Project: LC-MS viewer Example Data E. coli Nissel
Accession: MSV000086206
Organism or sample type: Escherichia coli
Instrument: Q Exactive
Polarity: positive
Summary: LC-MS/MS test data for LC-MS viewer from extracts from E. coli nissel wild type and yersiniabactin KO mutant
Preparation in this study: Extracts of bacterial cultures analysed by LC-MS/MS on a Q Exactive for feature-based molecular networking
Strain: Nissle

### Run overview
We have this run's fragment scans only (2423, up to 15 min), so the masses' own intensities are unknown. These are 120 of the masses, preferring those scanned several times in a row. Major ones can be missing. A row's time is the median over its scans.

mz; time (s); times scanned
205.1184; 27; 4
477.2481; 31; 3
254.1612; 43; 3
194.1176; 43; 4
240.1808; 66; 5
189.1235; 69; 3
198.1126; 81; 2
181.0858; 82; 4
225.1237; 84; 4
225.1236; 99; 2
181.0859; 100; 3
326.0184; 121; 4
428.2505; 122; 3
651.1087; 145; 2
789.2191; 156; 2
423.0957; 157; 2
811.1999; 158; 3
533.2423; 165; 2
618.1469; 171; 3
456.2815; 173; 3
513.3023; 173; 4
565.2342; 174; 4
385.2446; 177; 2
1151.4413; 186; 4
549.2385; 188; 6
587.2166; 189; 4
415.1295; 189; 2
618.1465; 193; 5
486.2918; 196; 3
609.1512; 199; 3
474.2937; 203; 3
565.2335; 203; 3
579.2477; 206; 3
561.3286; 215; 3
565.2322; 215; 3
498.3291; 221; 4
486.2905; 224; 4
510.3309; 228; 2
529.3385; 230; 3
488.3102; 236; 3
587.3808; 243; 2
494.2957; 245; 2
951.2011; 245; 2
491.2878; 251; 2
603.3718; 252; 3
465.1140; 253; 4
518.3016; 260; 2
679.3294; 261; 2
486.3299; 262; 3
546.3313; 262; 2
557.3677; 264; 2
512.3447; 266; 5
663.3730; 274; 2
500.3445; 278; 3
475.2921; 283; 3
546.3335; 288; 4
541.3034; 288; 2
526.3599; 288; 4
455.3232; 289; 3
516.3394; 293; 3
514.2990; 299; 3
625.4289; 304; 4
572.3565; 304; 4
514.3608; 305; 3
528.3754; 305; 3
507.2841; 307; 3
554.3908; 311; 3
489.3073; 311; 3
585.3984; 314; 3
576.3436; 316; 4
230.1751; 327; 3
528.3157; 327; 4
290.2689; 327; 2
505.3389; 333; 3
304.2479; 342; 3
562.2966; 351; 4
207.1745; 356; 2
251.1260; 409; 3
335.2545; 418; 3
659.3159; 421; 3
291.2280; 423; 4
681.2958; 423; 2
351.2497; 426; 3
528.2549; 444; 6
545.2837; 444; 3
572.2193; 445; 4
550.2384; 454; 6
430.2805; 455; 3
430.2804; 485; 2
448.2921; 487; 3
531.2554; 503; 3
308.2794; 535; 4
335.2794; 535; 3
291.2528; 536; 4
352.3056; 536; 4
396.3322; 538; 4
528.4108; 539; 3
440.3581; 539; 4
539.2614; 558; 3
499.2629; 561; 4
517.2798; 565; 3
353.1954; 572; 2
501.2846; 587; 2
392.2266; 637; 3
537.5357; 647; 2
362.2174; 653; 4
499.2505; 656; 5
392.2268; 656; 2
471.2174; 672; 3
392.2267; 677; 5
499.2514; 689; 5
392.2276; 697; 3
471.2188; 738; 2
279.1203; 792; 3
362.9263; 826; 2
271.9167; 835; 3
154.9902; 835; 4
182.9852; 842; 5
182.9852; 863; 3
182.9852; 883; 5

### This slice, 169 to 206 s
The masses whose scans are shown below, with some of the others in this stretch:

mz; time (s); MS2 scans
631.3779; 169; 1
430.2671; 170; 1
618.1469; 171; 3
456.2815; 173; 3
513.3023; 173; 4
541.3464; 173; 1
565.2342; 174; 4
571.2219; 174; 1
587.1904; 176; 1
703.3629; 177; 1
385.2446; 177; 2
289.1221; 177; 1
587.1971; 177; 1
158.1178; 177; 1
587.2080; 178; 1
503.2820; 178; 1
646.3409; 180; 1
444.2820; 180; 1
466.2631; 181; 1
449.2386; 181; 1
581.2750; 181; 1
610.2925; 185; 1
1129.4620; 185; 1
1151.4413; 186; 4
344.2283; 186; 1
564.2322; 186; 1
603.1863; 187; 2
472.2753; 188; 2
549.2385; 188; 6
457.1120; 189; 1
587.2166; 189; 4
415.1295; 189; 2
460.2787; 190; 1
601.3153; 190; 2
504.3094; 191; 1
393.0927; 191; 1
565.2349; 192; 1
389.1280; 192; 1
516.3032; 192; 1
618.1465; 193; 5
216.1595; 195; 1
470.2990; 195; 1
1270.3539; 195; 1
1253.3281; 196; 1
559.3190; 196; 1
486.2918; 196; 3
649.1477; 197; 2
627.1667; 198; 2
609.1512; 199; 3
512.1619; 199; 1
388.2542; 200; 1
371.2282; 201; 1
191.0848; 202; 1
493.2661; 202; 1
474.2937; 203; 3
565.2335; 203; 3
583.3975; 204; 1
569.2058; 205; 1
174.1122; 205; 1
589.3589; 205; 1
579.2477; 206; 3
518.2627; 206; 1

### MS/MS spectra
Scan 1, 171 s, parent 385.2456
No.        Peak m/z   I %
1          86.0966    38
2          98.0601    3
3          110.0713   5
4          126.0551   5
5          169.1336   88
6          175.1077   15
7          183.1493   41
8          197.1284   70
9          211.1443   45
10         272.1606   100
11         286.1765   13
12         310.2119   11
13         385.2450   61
Ion C18H33N4O5+, likely [M+H]+ of C18H32N4O5; structure open. Confidence 1.00. Class: Polypeptides.
Candidates for C18H32N4O5 [M+H]+, with the chance of each: CCC(C)C(N)C(=O)N1CCCC1C(=O)NC(C(=O)NCC(=O)O)C(C)C (in silico): 0.07; CC(C)CC(N)C(=O)N1CCCC1C(=O)NC(C(=O)NCC(=O)O)C(C)C (in silico): 0.04; something else: 0.89
Peaks: 86.0966 C5H12N+; 110.0713 C5H8N3+; 126.0551 C6H8NO2+; 169.1336 C9H17N2O+; 175.1077 C7H15N2O3+; 183.1493 C10H19N2O+; 197.1284 C10H17N2O2+; 211.1443 C11H19N2O2+; 272.1606 C12H22N3O4+; 286.1765 C13H24N3O4+ (C5H9NO lost); 310.2119 C16H28N3O3+ (C2H5NO2 lost); 385.2450 C18H33N4O5+ (precursor)

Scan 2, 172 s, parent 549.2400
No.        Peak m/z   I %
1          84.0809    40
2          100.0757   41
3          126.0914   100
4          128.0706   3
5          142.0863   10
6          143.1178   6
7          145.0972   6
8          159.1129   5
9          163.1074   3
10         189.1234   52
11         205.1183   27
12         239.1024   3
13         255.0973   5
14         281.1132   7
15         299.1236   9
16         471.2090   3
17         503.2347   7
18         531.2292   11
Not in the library, but it fragments like Aerobactin (CC(=O)N(O)CCCCC(NC(=O)CC(O)(CC(=O)NC(CCCCN(O)C(C)=O)C(=O)O)C(=O)O)C(=O)O) offset by -15.9949 = -O. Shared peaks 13, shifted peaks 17. Ion C22H37N4O12+, neutral C22H36N4O12. Likely change: one oxygen fewer (a deoxy form). Treat the relationship as a lead only.
Peaks: 84.0809 C5H10N+; 100.0757 C5H10NO+; 126.0914 C7H12NO+; 128.0706 C6H10NO2+; 142.0863 C7H12NO2+; 143.1178 C7H15N2O+; 145.0972 C6H13N2O2+; 159.1129 C7H15N2O2+; 163.1074 C6H15N2O3+; 189.1234 C8H17N2O3+; 205.1183 C8H17N2O4+; 239.1024 C11H15N2O4+; 255.0973 C11H15N2O5+; 281.1132 C13H17N2O5+; 299.1236 C13H19N2O6+; 471.2090 C20H31N4O9+ (C2H6O3 lost); 503.2347 C21H35N4O10+ (CH2O2 lost); 531.2292 C22H35N4O11+ (H2O lost)

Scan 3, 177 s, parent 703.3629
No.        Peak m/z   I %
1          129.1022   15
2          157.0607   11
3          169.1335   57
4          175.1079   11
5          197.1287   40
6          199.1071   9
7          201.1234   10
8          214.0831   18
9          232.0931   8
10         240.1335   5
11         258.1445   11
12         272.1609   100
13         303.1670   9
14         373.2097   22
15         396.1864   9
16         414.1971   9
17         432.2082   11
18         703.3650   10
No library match. No confident formula. Small ions: 169.1335 C9H17N2O+, 157.0607 C6H9N2O3+, 129.1022 C6H13N2O+.

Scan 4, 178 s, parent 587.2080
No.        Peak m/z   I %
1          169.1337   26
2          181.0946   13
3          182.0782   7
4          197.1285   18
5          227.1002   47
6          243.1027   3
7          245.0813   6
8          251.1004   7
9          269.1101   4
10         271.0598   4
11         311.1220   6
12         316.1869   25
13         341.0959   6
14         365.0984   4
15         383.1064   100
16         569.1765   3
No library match. Formula candidates: C25H35N2O14+ 0.73. Assuming C25H35N2O14+: fragments: 365.0984 C16H17N2O8+, 271.0598 C15H11O5+, 245.0813 C14H13O4+, 197.1285 C10H17N2O2+, 169.1337 C9H17N2O+.

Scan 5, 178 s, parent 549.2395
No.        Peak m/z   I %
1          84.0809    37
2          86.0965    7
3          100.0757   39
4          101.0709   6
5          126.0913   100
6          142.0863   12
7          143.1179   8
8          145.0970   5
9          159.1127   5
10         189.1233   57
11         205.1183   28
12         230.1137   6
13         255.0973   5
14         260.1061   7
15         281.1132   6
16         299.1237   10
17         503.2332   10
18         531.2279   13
Ion C22H37N4O12+, likely [M+H]+ of C22H36N4O12; structure open. Confidence 0.97. Class: Carboxylic acids and derivatives.
Candidates for C22H36N4O12 [M+H]+, with the chance of each: CC(=O)NCCCCC(NC(=O)CC(O)(CC(=O)NC(CCCCN(O)C(C)=O)C(=O)O)C(=O)O)C(=O)O (in silico): 0.16; something else: 0.84
Peaks: 84.0809 C5H10N+; 86.0965 C5H12N+; 100.0757 C5H10NO+; 101.0709 C4H9N2O+; 126.0913 C7H12NO+; 142.0863 C7H12NO2+; 143.1179 C7H15N2O+; 145.0970 C6H13N2O2+; 159.1127 C7H15N2O2+; 189.1233 C8H17N2O3+; 205.1183 C8H17N2O4+; 230.1137 C9H16N3O4+; 255.0973 C11H15N2O5+; 281.1132 C13H17N2O5+; 299.1237 C13H19N2O6+; 503.2332 C21H35N4O10+ (CH2O2 lost); 531.2279 C22H35N4O11+ (H2O lost)

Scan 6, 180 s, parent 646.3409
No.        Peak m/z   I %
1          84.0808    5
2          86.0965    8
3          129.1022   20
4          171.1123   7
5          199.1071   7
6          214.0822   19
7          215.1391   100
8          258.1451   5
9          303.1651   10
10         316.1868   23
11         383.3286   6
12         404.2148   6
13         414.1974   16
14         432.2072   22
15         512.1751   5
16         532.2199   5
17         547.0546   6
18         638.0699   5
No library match. No confident formula. Small ions: 129.1022 C6H13N2O+, 86.0965 C5H12N+, 84.0808 C5H10N+.

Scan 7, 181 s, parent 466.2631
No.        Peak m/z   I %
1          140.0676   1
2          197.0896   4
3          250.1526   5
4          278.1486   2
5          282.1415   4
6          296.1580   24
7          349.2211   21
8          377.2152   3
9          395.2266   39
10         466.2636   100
Ion C20H37N5NaO6+, likely [M+Na]+ of C20H37N5O6; structure open. Another ion of the same compound would help confirm this. Confidence 0.90.
Peaks: 197.0896 C7H14N2NaO3+; 250.1526 C11H21N3NaO2+; 296.1580 C12H23N3NaO4+; 349.2211 C16H30N4NaO3+; 377.2152 C17H30N4NaO4+ (C3H7NO2 lost); 395.2266 C17H32N4NaO5+ (C3H5NO lost); 466.2636 C20H37N5NaO6+ (precursor)

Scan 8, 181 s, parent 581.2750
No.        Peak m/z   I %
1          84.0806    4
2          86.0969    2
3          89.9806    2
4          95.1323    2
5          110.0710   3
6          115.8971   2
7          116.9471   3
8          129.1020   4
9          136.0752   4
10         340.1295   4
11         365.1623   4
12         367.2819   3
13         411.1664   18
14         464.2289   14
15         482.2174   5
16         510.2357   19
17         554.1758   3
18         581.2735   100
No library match. Formula candidates: C27H42N4O8P+ 0.10. Small ions: 129.1020 C6H13N2O+, 110.0710 C5H8N3+, 86.0969 C5H12N+, 84.0806 C5H10N+. Often a marker: 84.0806 (lysine or pipecolate immonium); isomers are possible.

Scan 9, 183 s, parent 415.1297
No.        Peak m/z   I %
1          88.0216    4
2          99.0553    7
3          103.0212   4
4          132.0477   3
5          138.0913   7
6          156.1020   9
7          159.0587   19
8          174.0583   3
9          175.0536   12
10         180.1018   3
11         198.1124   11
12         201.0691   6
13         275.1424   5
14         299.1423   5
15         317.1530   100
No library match. Formula candidates: C16H28KN2O6S+ 0.09. Mass differences fit H3PO4 to 317.1530. Small ions: 156.1020 C8H14NO2+, 138.0913 C8H12NO+, 99.0553 C4H7N2O+.

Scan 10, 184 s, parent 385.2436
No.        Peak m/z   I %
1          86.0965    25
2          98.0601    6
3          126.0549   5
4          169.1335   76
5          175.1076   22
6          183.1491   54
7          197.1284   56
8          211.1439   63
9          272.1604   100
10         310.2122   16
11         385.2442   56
Ion C18H33N4O5+, likely [M+H]+ of C18H32N4O5; structure open. Confidence 1.00. Class: Polypeptides.
Candidates for C18H32N4O5 [M+H]+, with the chance of each: CCC(C)C(N)C(=O)N1CCCC1C(=O)NC(C(=O)NCC(=O)O)C(C)C (in silico): 0.07; CC(C)CC(N)C(=O)N1CCCC1C(=O)NC(C(=O)NCC(=O)O)C(C)C (in silico): 0.04; something else: 0.89
Peaks: 86.0965 C5H12N+; 98.0601 C5H8NO+; 126.0549 C6H8NO2+; 169.1335 C9H17N2O+; 175.1076 C7H15N2O3+; 183.1491 C10H19N2O+; 197.1284 C10H17N2O2+; 211.1439 C11H19N2O2+; 272.1604 C12H22N3O4+; 310.2122 C16H28N3O3+ (C2H5NO2 lost); 385.2442 C18H33N4O5+ (precursor)

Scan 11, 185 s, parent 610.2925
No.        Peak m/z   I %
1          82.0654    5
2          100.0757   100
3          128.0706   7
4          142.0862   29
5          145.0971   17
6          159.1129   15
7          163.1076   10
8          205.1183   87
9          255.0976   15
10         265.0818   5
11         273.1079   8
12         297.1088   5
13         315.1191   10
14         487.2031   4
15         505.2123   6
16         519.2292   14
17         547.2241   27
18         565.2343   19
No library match. No confident formula. Mass differences fit C2H7N to 565.2343, C3H9NO2 to 519.2292. Small ions: 163.1076 C6H15N2O3+, 159.1129 C7H15N2O2+, 145.0971 C6H13N2O2+, 142.0862 C7H12NO2+, 128.0706 C6H10NO2+, 100.0757 C5H10NO+.

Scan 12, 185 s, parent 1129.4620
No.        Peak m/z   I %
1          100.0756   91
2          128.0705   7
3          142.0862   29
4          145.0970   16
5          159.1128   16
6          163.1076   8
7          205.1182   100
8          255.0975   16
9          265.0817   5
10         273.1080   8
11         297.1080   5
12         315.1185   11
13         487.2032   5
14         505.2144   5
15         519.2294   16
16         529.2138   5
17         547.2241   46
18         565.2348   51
Ion formula C44H73N8O26+; adduct and structure open. Confidence 0.99. Class: Carboxylic acids and derivatives.
Peaks: 100.0756 C5H10NO+; 128.0705 C6H10NO2+; 142.0862 C7H12NO2+; 145.0970 C6H13N2O2+; 159.1128 C7H15N2O2+; 163.1076 C6H15N2O3+; 205.1182 C8H17N2O4+; 255.0975 C11H15N2O5+; 265.0817 C12H13N2O5+; 273.1080 C11H17N2O6+; 297.1080 C13H17N2O6+; 315.1185 C13H19N2O7+

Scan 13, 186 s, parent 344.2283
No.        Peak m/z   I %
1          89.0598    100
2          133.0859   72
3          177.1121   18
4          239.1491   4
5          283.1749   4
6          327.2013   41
[M+NH4]+ of C14H30O8: heptaethylene glycol, OCCOCCOCCOCCOCCOCCOCCO. Confidence 0.96. Class: Organooxygen compounds.
Candidates for C14H30O8 [M+NH4]+, with the chance of each: heptaethylene glycol, OCCOCCOCCOCCOCCOCCOCCO: 0.96; something else: 0.04
Peaks: 89.0598 C4H9O2+; 133.0859 C6H13O3+; 177.1121 C8H17O4+; 239.1491 C10H23O6+; 327.2013 C14H31O8+ (NH3 lost)

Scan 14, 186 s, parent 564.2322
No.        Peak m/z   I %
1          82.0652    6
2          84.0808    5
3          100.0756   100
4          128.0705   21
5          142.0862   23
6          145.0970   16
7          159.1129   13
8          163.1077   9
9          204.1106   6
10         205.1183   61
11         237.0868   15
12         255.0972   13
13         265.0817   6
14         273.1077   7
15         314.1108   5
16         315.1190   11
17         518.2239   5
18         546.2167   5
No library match. No confident formula. Small ions: 163.1077 C6H15N2O3+, 159.1129 C7H15N2O2+, 145.0970 C6H13N2O2+, 142.0862 C7H12NO2+, 128.0705 C6H10NO2+, 100.0756 C5H10NO+, 84.0808 C5H10N+, 82.0652 C5H8N+.

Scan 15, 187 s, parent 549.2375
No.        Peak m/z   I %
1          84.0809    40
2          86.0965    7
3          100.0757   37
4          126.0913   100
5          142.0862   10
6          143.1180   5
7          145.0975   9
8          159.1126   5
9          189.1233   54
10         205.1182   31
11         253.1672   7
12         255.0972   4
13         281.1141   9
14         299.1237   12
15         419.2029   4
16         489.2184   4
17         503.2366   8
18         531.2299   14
Ion C22H37N4O12+, likely [M+H]+ of C22H36N4O12; structure open. Confidence 0.98.
Candidates for C22H36N4O12 [M+H]+, with the chance of each: CC(=O)NCCCCC(NC(=O)CC(O)(CC(=O)NC(CCCCN(O)C(C)=O)C(=O)O)C(=O)O)C(=O)O (in silico): 0.16; something else: 0.84
Peaks: 84.0809 C5H10N+; 86.0965 C5H12N+; 100.0757 C5H10NO+; 126.0913 C7H12NO+; 142.0862 C7H12NO2+; 143.1180 C7H15N2O+; 145.0975 C6H13N2O2+; 159.1126 C7H15N2O2+; 189.1233 C8H17N2O3+; 205.1182 C8H17N2O4+; 255.0972 C11H15N2O5+; 281.1141 C13H17N2O5+; 299.1237 C13H19N2O6+; 489.2184 C20H33N4O10+ (C2H4O2 lost); 503.2366 C21H35N4O10+ (CH2O2 lost); 531.2299 C22H35N4O11+ (H2O lost)

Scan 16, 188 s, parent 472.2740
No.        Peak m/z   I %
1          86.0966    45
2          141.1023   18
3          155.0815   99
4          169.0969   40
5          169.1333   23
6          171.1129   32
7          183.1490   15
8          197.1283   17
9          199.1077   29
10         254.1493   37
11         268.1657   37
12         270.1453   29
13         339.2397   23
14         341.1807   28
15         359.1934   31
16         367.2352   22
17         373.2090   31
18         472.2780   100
Ion C21H38N5O7+, likely [M+H]+ of C21H37N5O7; structure open. Confidence 0.78.
Peaks: 86.0966 C5H12N+; 141.1023 C7H13N2O+; 155.0815 C7H11N2O2+; 169.0969 C8H13N2O2+; 169.1333 C9H17N2O+; 171.1129 C8H15N2O2+; 183.1490 C10H19N2O+; 197.1283 C10H17N2O2+; 199.1077 C9H15N2O3+; 254.1493 C12H20N3O3+; 268.1657 C13H22N3O3+; 270.1453 C12H20N3O4+; 339.2397 C17H31N4O3+; 341.1807 C15H25N4O5+; 359.1934 C15H27N4O6+; 373.2090 C16H29N4O6+ (C5H9NO lost); 472.2780 C21H38N5O7+ (precursor)

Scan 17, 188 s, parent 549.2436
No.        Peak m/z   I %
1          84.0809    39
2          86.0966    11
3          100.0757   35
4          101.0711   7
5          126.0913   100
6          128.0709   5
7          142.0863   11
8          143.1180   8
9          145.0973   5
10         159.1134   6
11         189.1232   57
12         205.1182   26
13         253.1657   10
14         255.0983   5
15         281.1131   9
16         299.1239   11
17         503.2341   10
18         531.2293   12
Ion C22H37N4O12+, likely [M+H]+ of C22H36N4O12; structure open. Confidence 0.97. Class: Carboxylic acids and derivatives.
Candidates for C22H36N4O12 [M+H]+, with the chance of each: CC(=O)NCCCCC(NC(=O)CC(O)(CC(=O)NC(CCCCN(O)C(C)=O)C(=O)O)C(=O)O)C(=O)O (in silico): 0.16; something else: 0.84
Peaks: 84.0809 C5H10N+; 86.0966 C5H12N+; 100.0757 C5H10NO+; 101.0711 C4H9N2O+; 126.0913 C7H12NO+; 128.0709 C6H10NO2+; 142.0863 C7H12NO2+; 143.1180 C7H15N2O+; 145.0973 C6H13N2O2+; 159.1134 C7H15N2O2+; 189.1232 C8H17N2O3+; 205.1182 C8H17N2O4+; 255.0983 C11H15N2O5+; 281.1131 C13H17N2O5+; 299.1239 C13H19N2O6+; 503.2341 C21H35N4O10+ (CH2O2 lost); 531.2293 C22H35N4O11+ (H2O lost)

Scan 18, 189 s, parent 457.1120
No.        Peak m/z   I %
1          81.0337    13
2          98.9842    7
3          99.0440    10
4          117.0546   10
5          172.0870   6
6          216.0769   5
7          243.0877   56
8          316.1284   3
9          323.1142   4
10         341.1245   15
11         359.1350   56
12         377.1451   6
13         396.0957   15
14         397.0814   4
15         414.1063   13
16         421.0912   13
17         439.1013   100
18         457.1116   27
Putatively flavin mononucleotide (C17H21N4O9P, [M+H]+): Cc1cc2nc3c(=O)[nH]c(=O)nc-3n(CC(O)C(O)C(O)COP(=O)(O)O)c2cc1C. Class: Nucleosides, nucleotides, and analogues / Flavin nucleotides.
Peaks: 81.0337 C5H5O+; 98.9842 H4O4P+; 99.0440 C5H7O2+; 117.0546 C5H9O3+; 172.0870 C10H10N3+; 216.0769 C11H10N3O2+; 243.0877 C12H11N4O2+; 316.1284 C16H18N3O4+; 359.1350 C17H19N4O5+ (H3PO4 lost); 377.1451 C17H21N4O6+ (HPO3 lost); 396.0957 C16H19N3O7P+ (CH3NO2 lost); 414.1063 C16H21N3O8P+ (HNCO lost); 421.0912 C17H18N4O7P+ (2 H2O lost); 439.1013 C17H20N4O8P+ (H2O lost); 457.1116 C17H22N4O9P+ (precursor)

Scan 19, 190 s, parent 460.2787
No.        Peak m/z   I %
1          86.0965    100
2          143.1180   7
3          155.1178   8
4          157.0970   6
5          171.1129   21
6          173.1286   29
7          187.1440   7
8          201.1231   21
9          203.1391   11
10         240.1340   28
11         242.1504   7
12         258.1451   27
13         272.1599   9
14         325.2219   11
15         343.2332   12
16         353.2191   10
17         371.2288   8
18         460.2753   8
Ion C20H38N5O7+, likely [M+H]+ of C20H37N5O7; structure open. Confidence 0.98.
Peaks: 86.0965 C5H12N+; 143.1180 C7H15N2O+; 155.1178 C8H15N2O+; 157.0970 C7H13N2O2+; 171.1129 C8H15N2O2+; 173.1286 C8H17N2O2+; 187.1440 C9H19N2O2+; 201.1231 C9H17N2O3+; 203.1391 C9H19N2O3+; 240.1340 C11H18N3O3+; 242.1504 C11H20N3O3+; 258.1451 C11H20N3O4+; 272.1599 C12H22N3O4+; 325.2219 C15H33O7+; 343.2332 C16H31N4O4+; 353.2191 C17H29N4O4+; 371.2288 C17H31N4O5+ (C3H7NO2 lost); 460.2753 C20H38N5O7+ (precursor)

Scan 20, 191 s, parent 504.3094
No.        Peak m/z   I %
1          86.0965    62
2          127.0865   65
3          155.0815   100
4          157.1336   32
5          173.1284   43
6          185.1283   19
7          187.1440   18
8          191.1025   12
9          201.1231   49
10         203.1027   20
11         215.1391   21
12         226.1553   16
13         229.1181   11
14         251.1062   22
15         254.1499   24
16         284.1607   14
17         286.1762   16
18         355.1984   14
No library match. No confident formula. Small ions: 173.1284 C8H17N2O2+, 157.1336 C8H17N2O+, 155.0815 C7H11N2O2+, 127.0865 C6H11N2O+, 86.0965 C5H12N+. Often a marker: 86.0965 (leucine or isoleucine immonium); isomers are possible.

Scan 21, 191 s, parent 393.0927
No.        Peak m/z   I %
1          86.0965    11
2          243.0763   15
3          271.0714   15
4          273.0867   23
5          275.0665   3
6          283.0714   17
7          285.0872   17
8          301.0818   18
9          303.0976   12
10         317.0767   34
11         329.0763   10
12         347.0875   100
Ion C17H17N2O9+; neutral C17H16N2O9, RDBE 11; structure open.
Peaks: 243.0763 C13H11N2O3+; 271.0714 C14H11N2O4+; 273.0867 C14H13N2O4+; 283.0714 C15H11N2O4+; 285.0872 C15H13N2O4+; 301.0818 C15H13N2O5+ (C2H4O4 lost); 303.0976 C15H15N2O5+ (C2H2O4 lost); 317.0767 C15H13N2O6+ (C2H4O3 lost); 329.0763 C16H13N2O6+ (CH2O2 + H2O lost); 347.0875 C16H15N2O7+ (CH2O2 lost)

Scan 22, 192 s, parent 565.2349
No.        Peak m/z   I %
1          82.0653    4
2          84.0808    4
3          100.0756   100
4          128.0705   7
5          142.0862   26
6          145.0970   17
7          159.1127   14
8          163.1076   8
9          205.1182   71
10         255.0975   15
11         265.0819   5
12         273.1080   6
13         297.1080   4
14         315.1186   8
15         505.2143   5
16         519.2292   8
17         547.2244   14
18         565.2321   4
[M+H]+ of Aerobactin (C22H36N4O13); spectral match. CC(=O)N(O)CCCCC(NC(=O)CC(O)(CC(=O)NC(CCCCN(O)C(C)=O)C(=O)O)C(=O)O)C(=O)O.
Peaks: 82.0653 C5H8N+; 84.0808 C5H10N+; 100.0756 C5H10NO+; 128.0705 C6H10NO2+; 142.0862 C7H12NO2+; 145.0970 C6H13N2O2+; 159.1127 C7H15N2O2+; 163.1076 C6H15N2O3+; 205.1182 C8H17N2O4+; 255.0975 C11H15N2O5+; 265.0819 C12H13N2O5+; 273.1080 C11H17N2O6+; 297.1080 C13H17N2O6+; 315.1186 C13H19N2O7+; 505.2143 C20H33N4O11+ (C2H4O2 lost); 519.2292 C21H35N4O11+ (CH2O2 lost); 547.2244 C22H35N4O12+ (H2O lost); 565.2321 C22H37N4O13+ (precursor)

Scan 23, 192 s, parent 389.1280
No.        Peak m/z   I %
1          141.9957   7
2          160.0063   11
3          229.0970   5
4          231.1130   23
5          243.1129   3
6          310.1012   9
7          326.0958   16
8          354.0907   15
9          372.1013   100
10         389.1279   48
Ion formula C18H21N4O4S+; adduct and structure open. Confidence 0.95.
Peaks: 141.9957 C5H4NO2S+; 160.0063 C5H6NO3S+; 231.1130 C13H15N2O2+; 310.1012 C17H16N3OS+ (CH5NO3 lost); 326.0958 C17H16N3O2S+ (CH5NO2 lost); 354.0907 C18H16N3O3S+ (H2O + NH3 lost); 372.1013 C18H18N3O4S+ (NH3 lost); 389.1279 C18H21N4O4S+ (precursor)

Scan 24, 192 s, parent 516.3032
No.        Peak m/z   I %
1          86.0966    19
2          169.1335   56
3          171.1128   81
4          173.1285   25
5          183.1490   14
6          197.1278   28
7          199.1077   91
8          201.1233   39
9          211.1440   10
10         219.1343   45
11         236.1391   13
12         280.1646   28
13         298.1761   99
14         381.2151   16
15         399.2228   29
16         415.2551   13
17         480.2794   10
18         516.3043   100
Ion C23H42N5O8+, likely [M+H]+ of C23H41N5O8; structure open. Confidence 0.99. Class: Polypeptides.
Peaks: 86.0966 C5H12N+; 169.1335 C9H17N2O+; 171.1128 C8H15N2O2+; 173.1285 C8H17N2O2+; 183.1490 C10H19N2O+; 197.1278 C10H17N2O2+; 199.1077 C9H15N2O3+; 201.1233 C9H17N2O3+; 211.1440 C11H19N2O2+; 219.1343 C9H19N2O4+; 236.1391 C12H18N3O2+; 280.1646 C14H22N3O3+; 298.1761 C14H24N3O4+; 399.2228 C18H31N4O6+; 415.2551 C19H35N4O6+; 516.3043 C23H42N5O8+ (precursor)

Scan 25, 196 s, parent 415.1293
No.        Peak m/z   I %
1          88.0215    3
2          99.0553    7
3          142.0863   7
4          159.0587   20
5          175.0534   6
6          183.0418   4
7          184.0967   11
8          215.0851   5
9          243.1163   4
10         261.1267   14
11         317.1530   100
Likely CCC(=O)SCCNC(=O)CCNC(=O)C(O)C(C)(C)COP(=O)(O)O (C14H27N2O8PS, [M+H]+). Confidence 0.75. Class: Carboxylic acids and derivatives.
Candidates for C14H27N2O8PS [M+H]+, with the chance of each: CCC(=O)SCCNC(=O)CCNC(=O)C(O)C(C)(C)COP(=O)(O)O: 0.75; something else: 0.25
Peaks: 99.0553 C4H7N2O+; 142.0863 C7H12NO2+; 159.0587 C6H11N2OS+; 183.0418 C5H12O5P+; 184.0967 C9H14NO3+; 215.0851 C9H15N2O2S+; 243.1163 C11H19N2O2S+; 261.1267 C11H21N2O3S+; 317.1530 C14H25N2O4S+ (H3PO4 lost)

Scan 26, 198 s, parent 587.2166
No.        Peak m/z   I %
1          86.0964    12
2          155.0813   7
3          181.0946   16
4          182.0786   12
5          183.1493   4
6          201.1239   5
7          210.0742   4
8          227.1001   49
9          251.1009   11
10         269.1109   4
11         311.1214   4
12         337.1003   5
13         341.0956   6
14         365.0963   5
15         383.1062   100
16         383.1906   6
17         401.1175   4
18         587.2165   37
Comes out with scan 22, and the two masses fit one molecule, C22H36N4O13, as [M+H]+ there and [M+Na]+ here. Likely Aerobactin, CC(=O)N(O)CCCCC(NC(=O)CC(O)(CC(=O)NC(CCCCN(O)C(C)=O)C(=O)O)C(=O)O)C(=O)O (C22H36N4O13, [M+Na]+). Confidence 0.73. Class: Carboxylic acids and derivatives.
Candidates for C22H36N4O13 [M+Na]+, with the chance of each: Aerobactin, CC(=O)N(O)CCCCC(NC(=O)CC(O)(CC(=O)NC(CCCCN(O)C(C)=O)C(=O)O)C(=O)O)C(=O)O: 0.73; CC(=O)N(O)CCCCC(NC(=O)CC(O)(CC(=O)O)C(=O)NC(CCCCN(O)C(C)=O)C(=O)O)C(=O)O (in silico): 0.03; something else: 0.24
Peaks: 86.0964 C5H12N+; 155.0813 C7H11N2O2+; 181.0946 C7H14N2NaO2+; 182.0786 C7H13NNaO3+; 183.1493 C10H19N2O+; 201.1239 C9H17N2O3+; 210.0742 C8H13NNaO4+; 227.1001 C8H16N2NaO4+; 251.1009 C10H16N2NaO4+; 311.1214 C12H20N2NaO6+; 365.0963 C14H18N2NaO8+; 587.2165 C22H36N4NaO13+ (precursor)

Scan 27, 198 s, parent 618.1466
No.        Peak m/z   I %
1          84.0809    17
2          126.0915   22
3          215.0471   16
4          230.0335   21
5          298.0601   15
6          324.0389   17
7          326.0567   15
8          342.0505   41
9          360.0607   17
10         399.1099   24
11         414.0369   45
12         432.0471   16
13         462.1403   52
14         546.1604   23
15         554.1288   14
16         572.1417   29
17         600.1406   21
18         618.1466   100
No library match. Formula candidates: C20H34N3O15P2+ 0.35. Mass differences fit CH2O2 to 572.1417. Small ions: 126.0915 C7H12NO+, 84.0809 C5H10N+. Often a marker: 84.0809 (lysine or pipecolate immonium); isomers are possible.

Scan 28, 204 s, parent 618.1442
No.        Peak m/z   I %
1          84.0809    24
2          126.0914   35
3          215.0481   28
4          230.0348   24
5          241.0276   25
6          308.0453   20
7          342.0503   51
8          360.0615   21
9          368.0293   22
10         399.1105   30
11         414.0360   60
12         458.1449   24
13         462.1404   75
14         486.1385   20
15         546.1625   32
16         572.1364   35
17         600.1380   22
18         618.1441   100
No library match. No confident formula. Small ions: 126.0914 C7H12NO+, 84.0809 C5H10N+. Often a marker: 84.0809 (lysine or pipecolate immonium); isomers are possible.

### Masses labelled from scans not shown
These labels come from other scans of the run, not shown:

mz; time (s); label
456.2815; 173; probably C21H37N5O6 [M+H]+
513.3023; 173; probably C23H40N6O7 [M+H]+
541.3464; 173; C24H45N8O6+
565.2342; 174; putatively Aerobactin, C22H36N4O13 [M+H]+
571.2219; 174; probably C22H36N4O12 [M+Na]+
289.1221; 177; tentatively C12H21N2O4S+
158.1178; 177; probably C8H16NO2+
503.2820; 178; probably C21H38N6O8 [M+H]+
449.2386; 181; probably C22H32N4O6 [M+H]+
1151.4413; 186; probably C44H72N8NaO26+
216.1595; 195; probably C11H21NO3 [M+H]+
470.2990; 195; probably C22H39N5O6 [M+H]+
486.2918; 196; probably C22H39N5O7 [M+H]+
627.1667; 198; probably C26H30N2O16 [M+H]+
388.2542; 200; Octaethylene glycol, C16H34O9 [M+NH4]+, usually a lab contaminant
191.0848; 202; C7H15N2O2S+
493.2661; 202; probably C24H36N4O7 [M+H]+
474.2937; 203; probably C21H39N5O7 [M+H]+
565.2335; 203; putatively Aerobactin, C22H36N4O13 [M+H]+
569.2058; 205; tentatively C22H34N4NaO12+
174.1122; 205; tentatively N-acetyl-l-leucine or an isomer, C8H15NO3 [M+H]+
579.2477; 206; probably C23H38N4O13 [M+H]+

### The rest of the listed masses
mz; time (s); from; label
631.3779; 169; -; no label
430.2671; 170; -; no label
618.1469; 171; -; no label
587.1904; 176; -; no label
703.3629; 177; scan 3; no label
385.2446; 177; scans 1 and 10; probably C18H32N4O5 [M+H]+
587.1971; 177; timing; probably [M+K]+ of the molecule that gives 571.2219 (C22H36N4O12)
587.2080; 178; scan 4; no label
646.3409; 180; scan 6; no label
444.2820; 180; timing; probably [M+H]+ of the molecule that gives 466.2631 (C20H37N5O6)
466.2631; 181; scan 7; probably C20H37N5O6 [M+Na]+
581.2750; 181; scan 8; no label
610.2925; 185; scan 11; no label
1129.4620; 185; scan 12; C44H73N8O26+
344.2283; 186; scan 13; heptaethylene glycol, C14H30O8 [M+NH4]+, usually a lab contaminant
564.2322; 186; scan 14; no label
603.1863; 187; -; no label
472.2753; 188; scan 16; probably C21H37N5O7 [M+H]+
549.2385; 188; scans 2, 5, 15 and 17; probably C22H36N4O12 [M+H]+
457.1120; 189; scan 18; putatively flavin mononucleotide, C17H21N4O9P [M+H]+
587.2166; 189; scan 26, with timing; probably [M+Na]+ of the molecule that gives 565.2349 (putatively Aerobactin)
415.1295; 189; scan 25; likely CCC(=O)SCCNC(=O)CCNC(=O)C(O)C(C)(C)COP(=O)(O)O, C14H27N2O8PS [M+H]+
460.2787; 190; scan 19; probably C20H37N5O7 [M+H]+
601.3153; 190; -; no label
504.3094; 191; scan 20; no label
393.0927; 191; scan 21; C17H17N2O9+
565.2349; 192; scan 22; putatively Aerobactin, C22H36N4O13 [M+H]+
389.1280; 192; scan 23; C18H21N4O4S+
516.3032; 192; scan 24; probably C23H41N5O8 [M+H]+
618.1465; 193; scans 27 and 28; no label
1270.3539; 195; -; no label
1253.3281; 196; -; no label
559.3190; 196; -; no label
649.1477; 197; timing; probably [M+Na]+ of the molecule that gives 627.1667 (C26H30N2O16)
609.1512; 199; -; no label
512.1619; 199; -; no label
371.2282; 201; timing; probably [M+H]+ of the molecule that gives 388.2542 (Octaethylene glycol), usually a lab contaminant
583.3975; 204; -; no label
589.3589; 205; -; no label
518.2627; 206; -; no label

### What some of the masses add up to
- At 174 s, 2 masses probably come from one molecule, C22H36N4O12: 571.2219 [M+Na]+ and 587.1971 [M+K]+.
- At 181 s, 2 masses probably come from one molecule, C20H37N5O6: 466.2631 [M+Na]+ and 444.2820 [M+H]+.
- At 192 s, 2 masses probably come from one molecule, putatively Aerobactin (C22H36N4O13): 565.2349 [M+H]+ and 587.2166 [M+Na]+.
- At 198 s, 2 masses probably come from one molecule, C26H30N2O16: 627.1667 [M+H]+ and 649.1477 [M+Na]+.
- At 200 s, 2 masses probably come from one molecule, Octaethylene glycol (C16H34O9), usually a lab contaminant: 388.2542 [M+NH4]+ and 371.2282 [M+H]+.